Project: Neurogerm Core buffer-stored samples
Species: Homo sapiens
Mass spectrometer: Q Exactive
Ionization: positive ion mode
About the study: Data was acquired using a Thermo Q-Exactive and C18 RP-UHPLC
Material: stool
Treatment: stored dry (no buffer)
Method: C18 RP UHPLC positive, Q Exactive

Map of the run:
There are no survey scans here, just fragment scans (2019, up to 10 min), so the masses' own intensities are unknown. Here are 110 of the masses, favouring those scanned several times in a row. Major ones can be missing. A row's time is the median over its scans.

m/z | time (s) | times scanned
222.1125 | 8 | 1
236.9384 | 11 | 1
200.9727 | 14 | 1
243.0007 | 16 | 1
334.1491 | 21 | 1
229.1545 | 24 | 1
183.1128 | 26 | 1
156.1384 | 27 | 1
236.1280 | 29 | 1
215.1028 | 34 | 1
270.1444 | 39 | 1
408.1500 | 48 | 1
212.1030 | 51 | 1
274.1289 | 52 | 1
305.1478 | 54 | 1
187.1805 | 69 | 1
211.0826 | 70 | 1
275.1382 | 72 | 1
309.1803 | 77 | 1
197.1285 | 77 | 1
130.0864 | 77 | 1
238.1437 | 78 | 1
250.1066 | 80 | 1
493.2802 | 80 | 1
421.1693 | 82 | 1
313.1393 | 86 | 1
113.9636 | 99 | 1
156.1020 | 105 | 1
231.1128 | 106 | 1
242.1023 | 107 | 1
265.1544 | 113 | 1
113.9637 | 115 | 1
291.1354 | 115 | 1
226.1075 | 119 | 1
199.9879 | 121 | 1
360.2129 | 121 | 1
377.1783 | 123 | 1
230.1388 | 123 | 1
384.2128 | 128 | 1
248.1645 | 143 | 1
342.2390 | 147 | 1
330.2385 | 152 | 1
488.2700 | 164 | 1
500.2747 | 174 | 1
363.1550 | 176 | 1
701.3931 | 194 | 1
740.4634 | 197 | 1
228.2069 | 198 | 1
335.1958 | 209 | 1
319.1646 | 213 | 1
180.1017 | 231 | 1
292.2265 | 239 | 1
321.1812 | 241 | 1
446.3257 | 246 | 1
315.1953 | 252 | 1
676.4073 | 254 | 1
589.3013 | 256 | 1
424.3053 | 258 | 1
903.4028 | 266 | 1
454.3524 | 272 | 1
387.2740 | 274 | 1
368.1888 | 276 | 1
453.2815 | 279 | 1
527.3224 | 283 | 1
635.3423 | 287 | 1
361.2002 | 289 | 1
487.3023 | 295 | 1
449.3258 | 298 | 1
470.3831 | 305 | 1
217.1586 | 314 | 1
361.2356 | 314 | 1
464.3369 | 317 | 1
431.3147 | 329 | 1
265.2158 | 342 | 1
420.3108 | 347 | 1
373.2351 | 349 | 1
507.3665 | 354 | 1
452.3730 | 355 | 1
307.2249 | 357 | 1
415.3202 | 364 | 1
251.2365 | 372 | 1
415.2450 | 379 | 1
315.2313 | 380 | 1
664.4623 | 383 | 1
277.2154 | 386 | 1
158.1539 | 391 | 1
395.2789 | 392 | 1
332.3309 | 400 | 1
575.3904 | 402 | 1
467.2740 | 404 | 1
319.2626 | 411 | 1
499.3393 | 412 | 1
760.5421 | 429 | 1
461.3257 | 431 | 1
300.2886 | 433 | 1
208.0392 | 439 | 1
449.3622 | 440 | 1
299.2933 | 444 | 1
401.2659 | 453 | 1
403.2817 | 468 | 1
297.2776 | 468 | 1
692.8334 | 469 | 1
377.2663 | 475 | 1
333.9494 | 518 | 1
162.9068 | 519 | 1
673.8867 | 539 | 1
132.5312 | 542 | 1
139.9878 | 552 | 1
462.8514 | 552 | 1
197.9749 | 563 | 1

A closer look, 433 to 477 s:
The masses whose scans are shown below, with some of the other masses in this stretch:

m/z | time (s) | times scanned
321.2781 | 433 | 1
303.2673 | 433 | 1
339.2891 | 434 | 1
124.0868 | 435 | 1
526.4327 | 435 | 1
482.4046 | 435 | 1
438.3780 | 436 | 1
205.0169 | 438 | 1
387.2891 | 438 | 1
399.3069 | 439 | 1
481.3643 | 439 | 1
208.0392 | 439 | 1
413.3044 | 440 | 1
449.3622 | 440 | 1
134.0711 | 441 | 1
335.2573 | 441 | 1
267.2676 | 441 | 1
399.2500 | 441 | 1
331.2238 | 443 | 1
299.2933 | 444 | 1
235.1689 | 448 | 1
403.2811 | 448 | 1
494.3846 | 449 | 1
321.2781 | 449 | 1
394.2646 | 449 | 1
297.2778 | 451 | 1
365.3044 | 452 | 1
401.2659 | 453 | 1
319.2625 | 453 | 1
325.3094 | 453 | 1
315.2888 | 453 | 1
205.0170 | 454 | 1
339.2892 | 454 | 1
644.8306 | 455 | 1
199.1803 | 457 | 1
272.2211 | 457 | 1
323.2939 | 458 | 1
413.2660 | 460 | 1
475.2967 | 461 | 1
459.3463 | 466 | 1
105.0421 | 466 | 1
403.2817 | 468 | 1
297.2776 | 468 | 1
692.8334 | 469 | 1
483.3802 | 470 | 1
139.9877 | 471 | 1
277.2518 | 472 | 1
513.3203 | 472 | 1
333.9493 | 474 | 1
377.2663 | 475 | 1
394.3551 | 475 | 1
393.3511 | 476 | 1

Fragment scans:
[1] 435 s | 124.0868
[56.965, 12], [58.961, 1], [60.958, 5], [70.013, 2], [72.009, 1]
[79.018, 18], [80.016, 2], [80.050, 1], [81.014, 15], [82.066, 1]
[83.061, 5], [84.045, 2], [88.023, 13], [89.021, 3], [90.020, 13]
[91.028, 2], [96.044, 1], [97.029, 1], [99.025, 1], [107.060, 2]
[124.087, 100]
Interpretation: Best ion formula, uncertain: C6H10N3+.

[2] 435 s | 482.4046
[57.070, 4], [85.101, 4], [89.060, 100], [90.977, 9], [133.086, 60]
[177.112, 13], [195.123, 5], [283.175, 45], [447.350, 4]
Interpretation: Likely formula C25H52O7 ([M+NH4]+, ion C25H56NO7+). Estimated probability 0.88.
Possible structures for C25H52O7 [M+NH4]+ (probability):
- CCCCCCCCCCCCCOCCOCCOCCOCCOCCOCCO 0.27
- CCCCCCCCCCCC(C)OCCOCCOCCOCCOCCOCCO (in silico) 0.08
- something else 0.65
Peak assignments:
- 57.070 = C4H9+
- 85.101 = C6H13+
- 195.123 = C8H19O5+
- 283.175 = C12H27O7+

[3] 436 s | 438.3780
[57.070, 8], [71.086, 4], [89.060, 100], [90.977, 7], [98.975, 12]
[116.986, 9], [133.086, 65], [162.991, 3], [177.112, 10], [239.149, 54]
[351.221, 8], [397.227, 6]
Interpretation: Likely formula C23H48O6 ([M+NH4]+, ion C23H52NO6+). Estimated probability 0.88. Class: Organooxygen compounds.
Possible structures for C23H48O6 [M+NH4]+ (probability):
- 2-[2-[2-[2-(2-tridecoxyethoxy)ethoxy]ethoxy]ethoxy]ethanol, CCCCCCCCCCCCCOCCOCCOCCOCCOCCO 0.13
- CCCCCCCCCCCC(C)OCCOCCOCCOCCOCCO (in silico) 0.08
- CCCCCCCC(CCCCC)OCCOCCOCCOCCOCCO 0.03
- something else 0.76
Peak assignments:
- 57.070 = C4H9+
- 239.149 = C10H23O6+

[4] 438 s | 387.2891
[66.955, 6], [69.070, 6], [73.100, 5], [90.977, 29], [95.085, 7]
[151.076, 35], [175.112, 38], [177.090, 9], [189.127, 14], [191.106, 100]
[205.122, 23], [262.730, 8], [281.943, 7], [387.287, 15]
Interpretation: Best ion formula, uncertain: C25H39O3+. Estimated probability 0.89.
Possible structures (probability):
- 11'-Carboxy-gamma-chromanol, Cc1c(O)cc2c(c1C)OC(C)(CCCC(C)CCCC(C)CCC(=O)O)CC2 as [M+H-H2O]+ 0.25
- CC(=O)C(C)CCCC(C)=CCCC1(C)CCc2c(C)c(O)c(C)c(C)c2O1 as [M+H]+ 0.06
- something else 0.69
Peak assignments:
- 69.070 = C5H9+
- 73.100 = C5H13+
- 95.085 = C7H11+
- 151.076 = C9H11O2+
- 175.112 = C12H15O+
- 177.090 = C11H13O2+
- 189.127 = C13H17O+
- 191.106 = C12H15O2+
- 205.122 = C13H17O2+
- 387.287 = precursor

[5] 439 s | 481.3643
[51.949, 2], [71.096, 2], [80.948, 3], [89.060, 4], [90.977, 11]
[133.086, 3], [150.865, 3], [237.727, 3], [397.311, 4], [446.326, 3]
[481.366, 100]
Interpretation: By mass alone: 133.086 C6H13O3+, 89.060 C4H9O2+.

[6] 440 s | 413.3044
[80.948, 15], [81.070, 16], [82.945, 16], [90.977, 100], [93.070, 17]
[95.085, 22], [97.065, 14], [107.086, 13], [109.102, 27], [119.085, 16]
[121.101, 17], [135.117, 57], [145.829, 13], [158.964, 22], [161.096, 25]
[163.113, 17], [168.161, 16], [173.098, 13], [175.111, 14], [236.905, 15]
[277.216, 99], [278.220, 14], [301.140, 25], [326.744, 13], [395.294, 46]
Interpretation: Neutral losses: H2O to 395.294. By mass alone: 135.117 C10H15+, 121.101 C9H13+, 119.085 C9H11+, 109.102 C8H13+, 107.086 C8H11+, 97.065 C6H9O+, 95.085 C7H11+, 93.070 C7H9+, 81.070 C6H9+.

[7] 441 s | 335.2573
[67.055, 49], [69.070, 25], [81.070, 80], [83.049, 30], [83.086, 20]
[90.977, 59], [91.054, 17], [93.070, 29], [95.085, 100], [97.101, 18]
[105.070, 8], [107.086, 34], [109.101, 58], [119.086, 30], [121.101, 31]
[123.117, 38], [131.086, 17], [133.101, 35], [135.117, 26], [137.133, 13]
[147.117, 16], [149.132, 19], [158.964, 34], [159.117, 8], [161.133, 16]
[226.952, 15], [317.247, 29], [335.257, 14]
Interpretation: A weak lead: MG 18:3, C21H36O4, [M+H-H2O]+. Estimated probability 0.66.
Peak assignments:
- 67.055 = C5H7+
- 69.070 = C5H9+
- 81.070 = C6H9+
- 83.049 = C5H7O+
- 83.086 = C6H11+
- 91.054 = C7H7+
- 93.070 = C7H9+
- 95.085 = C7H11+
- 97.101 = C7H13+
- 105.070 = C8H9+
- 107.086 = C8H11+
- 109.101 = C8H13+
- 119.086 = C9H11+
- 121.101 = C9H13+
- 123.117 = C9H15+
- 131.086 = C10H11+
- 133.101 = C10H13+
- 135.117 = C10H15+
- 137.133 = C10H17+
- 147.117 = C11H15+
- 149.132 = C11H17+
- 159.117 = C12H15+
- 161.133 = C12H17+
- 317.247 = C21H33O2+
- 335.257 = precursor

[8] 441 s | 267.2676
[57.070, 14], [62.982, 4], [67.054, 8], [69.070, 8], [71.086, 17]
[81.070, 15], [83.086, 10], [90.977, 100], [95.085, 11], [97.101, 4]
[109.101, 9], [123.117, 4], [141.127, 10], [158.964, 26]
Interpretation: Best ion formula, uncertain: C18H35O+. This spectrum alone may not be enough to confirm it. Much of the strong signal is not assigned to this ion.

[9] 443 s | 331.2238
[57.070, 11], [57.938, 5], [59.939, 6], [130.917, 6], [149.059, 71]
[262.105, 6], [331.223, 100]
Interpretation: Best ion formula, uncertain: C19H32NaO3+. Estimated probability 0.74.
Peak assignments:
- 57.070 = C4H9+
- 149.059 = C9H9O2+
- 331.223 = precursor

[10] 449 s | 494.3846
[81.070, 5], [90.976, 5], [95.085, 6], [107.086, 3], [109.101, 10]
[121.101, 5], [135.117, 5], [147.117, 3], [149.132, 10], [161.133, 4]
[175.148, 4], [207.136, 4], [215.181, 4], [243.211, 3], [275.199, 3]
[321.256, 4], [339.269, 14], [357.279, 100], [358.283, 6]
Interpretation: Likely formula C29H48O5 ([M+NH4]+, ion C29H52NO5+). Much of the strong signal is not assigned to this ion.

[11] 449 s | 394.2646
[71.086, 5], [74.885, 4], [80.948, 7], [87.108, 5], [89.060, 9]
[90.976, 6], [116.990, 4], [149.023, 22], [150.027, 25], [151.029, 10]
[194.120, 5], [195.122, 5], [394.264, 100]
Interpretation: By mass alone: 89.060 C4H9O2+, 71.086 C5H11+.

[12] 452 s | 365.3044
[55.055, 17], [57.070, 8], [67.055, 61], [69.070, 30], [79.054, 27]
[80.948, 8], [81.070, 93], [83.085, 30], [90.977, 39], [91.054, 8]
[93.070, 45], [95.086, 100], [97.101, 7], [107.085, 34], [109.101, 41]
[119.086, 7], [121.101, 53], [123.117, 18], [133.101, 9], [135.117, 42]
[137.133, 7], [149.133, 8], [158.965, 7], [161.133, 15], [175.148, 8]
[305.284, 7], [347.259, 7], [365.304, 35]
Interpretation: A weak lead: MG 20:2, C23H42O4, [M+H-H2O]+. Estimated probability 0.68.
Peak assignments:
- 55.055 = C4H7+
- 57.070 = C4H9+
- 67.055 = C5H7+
- 69.070 = C5H9+
- 79.054 = C6H7+
- 81.070 = C6H9+
- 83.085 = C6H11+
- 91.054 = C7H7+
- 93.070 = C7H9+
- 95.086 = C7H11+
- 97.101 = C7H13+
- 107.085 = C8H11+
- 109.101 = C8H13+
- 119.086 = C9H11+
- 121.101 = C9H13+
- 123.117 = C9H15+
- 133.101 = C10H13+
- 135.117 = C10H15+
- 137.133 = C10H17+
- 149.133 = C11H17+
- 161.133 = C12H17+
- 175.148 = C13H19+
- 305.284 = C21H37O+
- 365.304 = precursor

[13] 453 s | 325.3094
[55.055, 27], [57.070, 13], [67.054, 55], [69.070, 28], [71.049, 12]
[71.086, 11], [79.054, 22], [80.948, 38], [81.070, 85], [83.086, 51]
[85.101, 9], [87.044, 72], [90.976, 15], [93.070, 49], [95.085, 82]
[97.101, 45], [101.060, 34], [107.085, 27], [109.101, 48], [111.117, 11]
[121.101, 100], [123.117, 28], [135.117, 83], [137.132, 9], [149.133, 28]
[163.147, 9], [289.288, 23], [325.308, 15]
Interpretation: A weak lead: FA 21:1, C21H40O2, [M+H]+. Estimated probability 0.68.
Peak assignments:
- 55.055 = C4H7+
- 57.070 = C4H9+
- 67.054 = C5H7+
- 69.070 = C5H9+
- 71.049 = C4H7O+
- 71.086 = C5H11+
- 79.054 = C6H7+
- 81.070 = C6H9+
- 83.086 = C6H11+
- 85.101 = C6H13+
- 87.044 = C4H7O2+
- 93.070 = C7H9+
- 95.085 = C7H11+
- 97.101 = C7H13+
- 101.060 = C5H9O2+
- 107.085 = C8H11+
- 109.101 = C8H13+
- 111.117 = C8H15+
- 121.101 = C9H13+
- 123.117 = C9H15+
- 135.117 = C10H15+
- 137.132 = C10H17+
- 149.133 = C11H17+
- 163.147 = C12H19+
- 289.288 = C21H37+
- 325.308 = precursor

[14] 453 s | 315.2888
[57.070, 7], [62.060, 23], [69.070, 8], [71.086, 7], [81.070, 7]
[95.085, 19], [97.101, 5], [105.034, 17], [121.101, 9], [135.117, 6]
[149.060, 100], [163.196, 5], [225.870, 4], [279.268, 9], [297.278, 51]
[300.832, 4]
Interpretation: Likely formula C19H38O3 ([M+H]+, ion C19H39O3+).

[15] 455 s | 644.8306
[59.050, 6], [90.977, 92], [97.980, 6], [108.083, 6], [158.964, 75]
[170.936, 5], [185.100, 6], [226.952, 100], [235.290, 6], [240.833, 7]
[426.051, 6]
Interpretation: Likely inorganic or metal-containing ion. Estimated probability 0.80.

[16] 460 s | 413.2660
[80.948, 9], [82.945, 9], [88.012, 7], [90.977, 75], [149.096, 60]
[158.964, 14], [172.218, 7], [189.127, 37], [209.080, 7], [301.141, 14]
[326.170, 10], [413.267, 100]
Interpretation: Ion formula C24H38NaO4+; adduct and structure open. A better scan would help confirm this.

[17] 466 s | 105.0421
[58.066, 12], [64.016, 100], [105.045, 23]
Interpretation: Best ion formula, uncertain: C4H6N2Na+. A better scan would help confirm this. Estimated probability 0.78.
Peak assignments:
- 64.016 = C2H3NNa+

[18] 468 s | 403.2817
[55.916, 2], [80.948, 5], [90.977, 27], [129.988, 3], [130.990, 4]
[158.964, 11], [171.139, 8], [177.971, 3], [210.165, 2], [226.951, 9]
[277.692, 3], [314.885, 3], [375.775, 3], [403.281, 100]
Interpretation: Best ion formula, uncertain: C23H40NaO4+. This ion alone may not settle the call.

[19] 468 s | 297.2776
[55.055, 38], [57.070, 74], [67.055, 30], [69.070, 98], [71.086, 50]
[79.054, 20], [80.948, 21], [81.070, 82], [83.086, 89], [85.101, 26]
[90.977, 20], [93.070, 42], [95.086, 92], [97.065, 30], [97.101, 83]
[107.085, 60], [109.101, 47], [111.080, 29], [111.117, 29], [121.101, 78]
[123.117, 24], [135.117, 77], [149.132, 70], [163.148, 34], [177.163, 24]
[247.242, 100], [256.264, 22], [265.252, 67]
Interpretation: A weak lead: FA 18:1 methyl ester, C19H36O2, [M+H]+. Estimated probability 0.65.
Peak assignments:
- 55.055 = C4H7+
- 57.070 = C4H9+
- 67.055 = C5H7+
- 69.070 = C5H9+
- 71.086 = C5H11+
- 79.054 = C6H7+
- 81.070 = C6H9+
- 83.086 = C6H11+
- 85.101 = C6H13+
- 93.070 = C7H9+
- 95.086 = C7H11+
- 97.065 = C6H9O+
- 97.101 = C7H13+
- 107.085 = C8H11+
- 109.101 = C8H13+
- 111.080 = C7H11O+
- 111.117 = C8H15+
- 121.101 = C9H13+
- 123.117 = C9H15+
- 135.117 = C10H15+
- 149.132 = C11H17+
- 163.148 = C12H19+
- 247.242 = C18H31+
- 265.252 = C18H33O+

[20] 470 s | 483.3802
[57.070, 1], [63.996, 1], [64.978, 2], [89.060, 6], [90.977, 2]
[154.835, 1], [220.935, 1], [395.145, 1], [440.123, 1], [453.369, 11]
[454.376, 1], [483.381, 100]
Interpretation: Neutral losses: CH2O to 453.369. By mass alone: 89.060 C4H9O2+, 57.070 C4H9+.

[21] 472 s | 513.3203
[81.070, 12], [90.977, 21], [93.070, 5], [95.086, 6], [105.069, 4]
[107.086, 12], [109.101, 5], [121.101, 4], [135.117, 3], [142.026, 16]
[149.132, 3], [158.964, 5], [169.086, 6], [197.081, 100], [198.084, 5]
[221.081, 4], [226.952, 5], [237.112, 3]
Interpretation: Best ion formula, uncertain: C31H45O6+. This ion alone may not settle the call. Estimated probability 0.58.
Peak assignments:
- 81.070 = C6H9+
- 93.070 = C7H9+
- 95.086 = C7H11+
- 107.086 = C8H11+
- 109.101 = C8H13+
- 121.101 = C9H13+
- 142.026 = C6H6O4+•
- 169.086 = C9H13O3+
- 197.081 = C10H13O4+

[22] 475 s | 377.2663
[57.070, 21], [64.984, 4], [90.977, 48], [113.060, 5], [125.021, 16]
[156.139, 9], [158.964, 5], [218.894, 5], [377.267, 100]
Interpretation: Best ion formula, uncertain: C21H38NaO4+. A better scan would help confirm this.

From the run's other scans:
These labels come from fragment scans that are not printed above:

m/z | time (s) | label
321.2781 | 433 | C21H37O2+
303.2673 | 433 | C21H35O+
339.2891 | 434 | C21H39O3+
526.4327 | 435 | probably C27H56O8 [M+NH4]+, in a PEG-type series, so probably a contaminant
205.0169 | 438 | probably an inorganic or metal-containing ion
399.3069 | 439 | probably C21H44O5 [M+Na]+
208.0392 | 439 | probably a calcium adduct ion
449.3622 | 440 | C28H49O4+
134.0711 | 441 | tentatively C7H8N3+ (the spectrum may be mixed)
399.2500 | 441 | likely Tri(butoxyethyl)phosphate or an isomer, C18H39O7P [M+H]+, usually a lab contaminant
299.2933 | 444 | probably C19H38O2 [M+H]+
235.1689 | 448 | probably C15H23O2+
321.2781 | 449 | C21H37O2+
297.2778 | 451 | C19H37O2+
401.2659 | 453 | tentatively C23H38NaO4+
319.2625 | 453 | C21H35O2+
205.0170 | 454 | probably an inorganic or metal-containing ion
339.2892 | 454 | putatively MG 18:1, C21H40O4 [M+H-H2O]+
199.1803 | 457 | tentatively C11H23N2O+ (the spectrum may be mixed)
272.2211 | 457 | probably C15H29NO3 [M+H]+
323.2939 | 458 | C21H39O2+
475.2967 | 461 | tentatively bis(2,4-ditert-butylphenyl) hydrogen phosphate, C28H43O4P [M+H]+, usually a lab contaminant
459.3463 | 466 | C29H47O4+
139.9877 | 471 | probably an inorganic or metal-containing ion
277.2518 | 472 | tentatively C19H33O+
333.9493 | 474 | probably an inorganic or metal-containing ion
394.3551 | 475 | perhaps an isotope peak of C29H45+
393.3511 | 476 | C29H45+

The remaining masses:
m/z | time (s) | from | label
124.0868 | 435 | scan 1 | tentatively C6H10N3+
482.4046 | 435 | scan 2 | probably C25H52O7 [M+NH4]+, in a PEG-type series, so probably a contaminant
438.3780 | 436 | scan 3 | probably C23H48O6 [M+NH4]+, in a PEG-type series, so probably a contaminant
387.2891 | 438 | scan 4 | tentatively C25H39O3+
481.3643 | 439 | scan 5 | not assigned
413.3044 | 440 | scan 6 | not assigned
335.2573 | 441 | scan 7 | tentatively MG 18:3, C21H36O4 [M+H-H2O]+
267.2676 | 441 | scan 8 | tentatively C18H35O+ (the spectrum may be mixed)
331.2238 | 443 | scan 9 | tentatively C19H32NaO3+
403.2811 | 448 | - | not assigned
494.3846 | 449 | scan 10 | probably C29H48O5 [M+NH4]+ (the spectrum may be mixed)
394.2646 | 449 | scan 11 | not assigned
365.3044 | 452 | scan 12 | tentatively MG 20:2, C23H42O4 [M+H-H2O]+
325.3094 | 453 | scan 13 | tentatively FA 21:1, C21H40O2 [M+H]+
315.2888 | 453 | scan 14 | probably C19H38O3 [M+H]+
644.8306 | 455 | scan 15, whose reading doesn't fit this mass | not assigned
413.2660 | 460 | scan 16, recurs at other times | probably C24H38NaO4+ (perhaps background, or a peak's tail)
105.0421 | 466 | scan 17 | tentatively C4H6N2Na+
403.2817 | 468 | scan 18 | tentatively C23H40NaO4+
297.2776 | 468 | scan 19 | tentatively FA 18:1 methyl ester, C19H36O2 [M+H]+
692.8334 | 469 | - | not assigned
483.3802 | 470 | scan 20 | not assigned
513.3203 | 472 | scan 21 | tentatively C31H45O6+
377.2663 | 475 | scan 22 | tentatively C21H38NaO4+